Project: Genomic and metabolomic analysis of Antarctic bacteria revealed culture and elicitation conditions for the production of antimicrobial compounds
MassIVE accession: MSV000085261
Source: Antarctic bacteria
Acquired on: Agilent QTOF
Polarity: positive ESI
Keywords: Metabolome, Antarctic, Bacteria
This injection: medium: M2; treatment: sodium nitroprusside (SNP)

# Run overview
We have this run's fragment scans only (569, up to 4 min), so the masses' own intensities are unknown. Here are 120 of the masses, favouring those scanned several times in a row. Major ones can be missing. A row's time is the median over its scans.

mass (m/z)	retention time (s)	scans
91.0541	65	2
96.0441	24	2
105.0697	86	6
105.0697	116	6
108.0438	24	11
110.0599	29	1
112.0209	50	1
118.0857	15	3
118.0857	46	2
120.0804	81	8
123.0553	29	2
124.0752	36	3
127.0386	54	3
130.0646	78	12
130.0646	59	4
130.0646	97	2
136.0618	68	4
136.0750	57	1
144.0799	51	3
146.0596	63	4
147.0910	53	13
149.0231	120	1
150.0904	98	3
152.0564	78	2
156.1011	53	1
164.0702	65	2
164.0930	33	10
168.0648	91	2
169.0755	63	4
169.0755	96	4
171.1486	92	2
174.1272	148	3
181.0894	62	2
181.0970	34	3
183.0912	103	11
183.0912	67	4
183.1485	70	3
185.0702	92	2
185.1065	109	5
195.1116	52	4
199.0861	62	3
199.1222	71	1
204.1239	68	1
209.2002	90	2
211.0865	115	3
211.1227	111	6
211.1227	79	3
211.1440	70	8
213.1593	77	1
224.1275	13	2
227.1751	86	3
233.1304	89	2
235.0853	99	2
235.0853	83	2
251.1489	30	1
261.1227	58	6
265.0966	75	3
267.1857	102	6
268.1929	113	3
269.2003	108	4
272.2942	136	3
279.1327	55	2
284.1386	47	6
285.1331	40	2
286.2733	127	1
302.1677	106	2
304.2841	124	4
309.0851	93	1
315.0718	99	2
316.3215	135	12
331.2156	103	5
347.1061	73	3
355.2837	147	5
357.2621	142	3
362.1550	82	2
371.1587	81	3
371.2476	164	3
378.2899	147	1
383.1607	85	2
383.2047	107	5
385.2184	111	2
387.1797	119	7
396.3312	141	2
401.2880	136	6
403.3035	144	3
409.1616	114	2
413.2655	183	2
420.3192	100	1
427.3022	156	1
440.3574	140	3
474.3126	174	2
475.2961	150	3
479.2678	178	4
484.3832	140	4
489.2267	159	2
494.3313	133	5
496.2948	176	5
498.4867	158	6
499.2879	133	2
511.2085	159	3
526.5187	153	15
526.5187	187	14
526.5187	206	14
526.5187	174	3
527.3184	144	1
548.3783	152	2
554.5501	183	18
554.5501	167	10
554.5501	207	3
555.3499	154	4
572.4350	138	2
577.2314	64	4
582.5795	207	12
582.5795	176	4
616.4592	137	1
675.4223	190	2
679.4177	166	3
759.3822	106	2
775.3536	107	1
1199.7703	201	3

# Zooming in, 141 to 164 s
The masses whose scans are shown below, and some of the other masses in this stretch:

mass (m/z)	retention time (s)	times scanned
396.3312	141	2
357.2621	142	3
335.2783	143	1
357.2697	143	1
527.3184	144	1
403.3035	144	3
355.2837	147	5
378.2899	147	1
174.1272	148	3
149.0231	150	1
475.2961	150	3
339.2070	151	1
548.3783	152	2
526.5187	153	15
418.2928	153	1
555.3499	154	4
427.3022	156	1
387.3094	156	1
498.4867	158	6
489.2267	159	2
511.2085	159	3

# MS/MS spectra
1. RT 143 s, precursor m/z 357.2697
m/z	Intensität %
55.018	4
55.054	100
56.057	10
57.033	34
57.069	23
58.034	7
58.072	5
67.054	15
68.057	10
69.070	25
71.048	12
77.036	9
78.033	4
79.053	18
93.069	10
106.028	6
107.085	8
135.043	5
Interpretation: Fragments with one fitting formula: 69.070 C5H9+, 57.069 C4H9+, 57.033 C3H5O+, 55.054 C4H7+.

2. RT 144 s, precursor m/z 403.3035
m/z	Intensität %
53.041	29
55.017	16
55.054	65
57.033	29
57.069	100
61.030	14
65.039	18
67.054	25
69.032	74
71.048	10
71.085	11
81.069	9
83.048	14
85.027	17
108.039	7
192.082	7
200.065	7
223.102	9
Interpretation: Likely formula C22H42O6 ([M+H]+, ion C22H43O6+).
Structure candidates for C22H42O6 [M+H]+, most likely first:
- Span 40, CCCCCCCCCCCCCCCC(=O)OCC(O)C1OCC(O)C1O (44%)
- something else (56%)
Assigned peaks:
- 55.017 = C3H3O+
- 55.054 = C4H7+
- 57.033 = C3H5O+
- 57.069 = C4H9+
- 65.039 = C5H5+
- 67.054 = C5H7+
- 69.032 = C4H5O+
- 71.048 = C4H7O+
- 71.085 = C5H11+
- 81.069 = C6H9+
- 83.048 = C5H7O+
- 85.027 = C4H5O2+

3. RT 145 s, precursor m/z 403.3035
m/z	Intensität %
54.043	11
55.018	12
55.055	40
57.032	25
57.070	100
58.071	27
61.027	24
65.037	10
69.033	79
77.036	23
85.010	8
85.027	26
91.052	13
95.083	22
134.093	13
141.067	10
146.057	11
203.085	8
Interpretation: Ion formula probably C22H43O6+.
Structure candidates for C22H42O6 [M+H]+, most likely first:
- Span 40, CCCCCCCCCCCCCCCC(=O)OCC(O)C1OCC(O)C1O (30%)
- something else (70%)
Assigned peaks:
- 55.018 = C3H3O+
- 55.055 = C4H7+
- 57.032 = C3H5O+
- 57.070 = C4H9+
- 61.027 = C2H5O2+
- 65.037 = C5H5+
- 69.033 = C4H5O+
- 85.027 = C4H5O2+

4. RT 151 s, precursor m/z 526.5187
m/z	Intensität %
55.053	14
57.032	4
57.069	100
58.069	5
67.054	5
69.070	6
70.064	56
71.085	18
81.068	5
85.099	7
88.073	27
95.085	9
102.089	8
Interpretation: Composition C33H68NO3+; not identified further.
Assigned peaks:
- 55.053 = C4H7+
- 57.032 = C3H5O+
- 57.069 = C4H9+
- 67.054 = C5H7+
- 69.070 = C5H9+
- 71.085 = C5H11+
- 81.068 = C6H9+
- 95.085 = C7H11+

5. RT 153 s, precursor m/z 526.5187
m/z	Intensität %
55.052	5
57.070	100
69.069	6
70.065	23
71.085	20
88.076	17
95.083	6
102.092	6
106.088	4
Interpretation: Composition C33H68NO3+; not identified further.
Assigned peaks:
- 55.052 = C4H7+
- 57.070 = C4H9+
- 69.069 = C5H9+
- 71.085 = C5H11+

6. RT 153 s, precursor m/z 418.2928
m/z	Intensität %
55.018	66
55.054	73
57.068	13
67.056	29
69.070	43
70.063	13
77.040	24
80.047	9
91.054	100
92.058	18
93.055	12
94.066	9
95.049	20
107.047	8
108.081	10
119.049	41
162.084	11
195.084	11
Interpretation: Ion formula probably C25H40NO4+.
Assigned peaks:
- 55.018 = C3H3O+
- 55.054 = C4H7+
- 57.068 = C4H9+
- 69.070 = C5H9+
- 77.040 = C6H5+
- 91.054 = C7H7+
- 93.055 = C3H9O3+
- 95.049 = C6H7O+
- 107.047 = C7H7O+
- 119.049 = C8H7O+

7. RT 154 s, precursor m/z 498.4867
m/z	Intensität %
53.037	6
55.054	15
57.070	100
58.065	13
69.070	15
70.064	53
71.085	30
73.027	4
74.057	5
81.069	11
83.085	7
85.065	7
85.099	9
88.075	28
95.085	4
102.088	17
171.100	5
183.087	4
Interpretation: Composition C31H64NO3+; not identified further.
Assigned peaks:
- 53.037 = C4H5+
- 55.054 = C4H7+
- 57.070 = C4H9+
- 69.070 = C5H9+
- 71.085 = C5H11+
- 73.027 = C3H5O2+
- 81.069 = C6H9+
- 83.085 = C6H11+
- 85.065 = C5H9O+
- 85.099 = C6H13+
- 95.085 = C7H11+
- 171.100 = C9H15O3+

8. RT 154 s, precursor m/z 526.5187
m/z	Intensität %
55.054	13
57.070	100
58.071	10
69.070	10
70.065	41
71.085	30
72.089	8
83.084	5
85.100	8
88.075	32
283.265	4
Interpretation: Composition C33H68NO3+; not identified further.
Assigned peaks:
- 55.054 = C4H7+
- 57.070 = C4H9+
- 69.070 = C5H9+
- 71.085 = C5H11+
- 83.084 = C6H11+
- 85.100 = C6H13+
- 283.265 = C18H35O2+

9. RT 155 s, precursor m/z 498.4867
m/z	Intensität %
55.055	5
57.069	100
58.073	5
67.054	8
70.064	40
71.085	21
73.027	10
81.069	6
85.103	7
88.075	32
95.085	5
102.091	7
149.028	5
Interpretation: Composition C31H64NO3+; not identified further.
Assigned peaks:
- 55.055 = C4H7+
- 57.069 = C4H9+
- 67.054 = C5H7+
- 71.085 = C5H11+
- 73.027 = C3H5O2+
- 81.069 = C6H9+
- 95.085 = C7H11+

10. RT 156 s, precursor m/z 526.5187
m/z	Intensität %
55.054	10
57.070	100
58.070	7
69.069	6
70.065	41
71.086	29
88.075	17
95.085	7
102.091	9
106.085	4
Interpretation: Composition C33H68NO3+; not identified further.
Assigned peaks:
- 55.054 = C4H7+
- 57.070 = C4H9+
- 69.069 = C5H9+
- 71.086 = C5H11+
- 95.085 = C7H11+

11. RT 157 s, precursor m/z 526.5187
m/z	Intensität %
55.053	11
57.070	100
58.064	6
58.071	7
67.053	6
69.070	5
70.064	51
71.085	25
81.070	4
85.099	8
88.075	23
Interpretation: Composition C33H68NO3+; not identified further.
Assigned peaks:
- 55.053 = C4H7+
- 57.070 = C4H9+
- 67.053 = C5H7+
- 69.070 = C5H9+
- 71.085 = C5H11+
- 81.070 = C6H9+

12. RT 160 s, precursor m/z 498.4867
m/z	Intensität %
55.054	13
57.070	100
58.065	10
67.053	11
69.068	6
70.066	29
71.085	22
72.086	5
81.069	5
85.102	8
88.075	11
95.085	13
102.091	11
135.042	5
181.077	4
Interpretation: Composition C31H64NO3+; not identified further.
Assigned peaks:
- 55.054 = C4H7+
- 57.070 = C4H9+
- 67.053 = C5H7+
- 71.085 = C5H11+
- 81.069 = C6H9+
- 85.102 = C6H13+
- 95.085 = C7H11+

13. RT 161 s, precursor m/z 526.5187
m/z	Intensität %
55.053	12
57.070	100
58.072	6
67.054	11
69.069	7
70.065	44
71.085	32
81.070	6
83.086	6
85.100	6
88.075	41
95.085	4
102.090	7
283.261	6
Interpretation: Composition C33H68NO3+; not identified further.
Assigned peaks:
- 55.053 = C4H7+
- 57.070 = C4H9+
- 67.054 = C5H7+
- 69.069 = C5H9+
- 71.085 = C5H11+
- 81.070 = C6H9+
- 83.086 = C6H11+
- 85.100 = C6H13+
- 95.085 = C7H11+
- 283.261 = C18H35O2+

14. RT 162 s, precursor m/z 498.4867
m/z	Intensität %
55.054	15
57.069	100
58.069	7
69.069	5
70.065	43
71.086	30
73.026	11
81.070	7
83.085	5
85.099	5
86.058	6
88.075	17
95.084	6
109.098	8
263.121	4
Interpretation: Composition C31H64NO3+; not identified further.
Assigned peaks:
- 55.054 = C4H7+
- 57.069 = C4H9+
- 69.069 = C5H9+
- 71.086 = C5H11+
- 81.070 = C6H9+
- 83.085 = C6H11+
- 85.099 = C6H13+
- 95.084 = C7H11+

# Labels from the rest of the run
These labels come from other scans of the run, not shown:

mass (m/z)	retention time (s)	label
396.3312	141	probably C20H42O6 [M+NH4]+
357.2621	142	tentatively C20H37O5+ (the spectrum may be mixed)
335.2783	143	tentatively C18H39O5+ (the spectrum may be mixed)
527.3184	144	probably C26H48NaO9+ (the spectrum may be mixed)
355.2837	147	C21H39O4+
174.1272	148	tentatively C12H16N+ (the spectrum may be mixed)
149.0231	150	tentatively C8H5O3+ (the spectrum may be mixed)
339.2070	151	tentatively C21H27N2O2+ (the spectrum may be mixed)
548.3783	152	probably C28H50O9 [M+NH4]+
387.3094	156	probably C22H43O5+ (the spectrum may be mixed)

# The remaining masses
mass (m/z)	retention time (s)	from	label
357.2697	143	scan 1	unlabelled
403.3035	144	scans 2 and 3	probably C22H42O6 [M+H]+
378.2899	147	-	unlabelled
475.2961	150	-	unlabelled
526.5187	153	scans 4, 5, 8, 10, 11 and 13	C33H68NO3+
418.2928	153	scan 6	tentatively C25H40NO4+
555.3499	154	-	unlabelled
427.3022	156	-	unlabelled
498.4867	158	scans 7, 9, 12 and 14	C31H64NO3+
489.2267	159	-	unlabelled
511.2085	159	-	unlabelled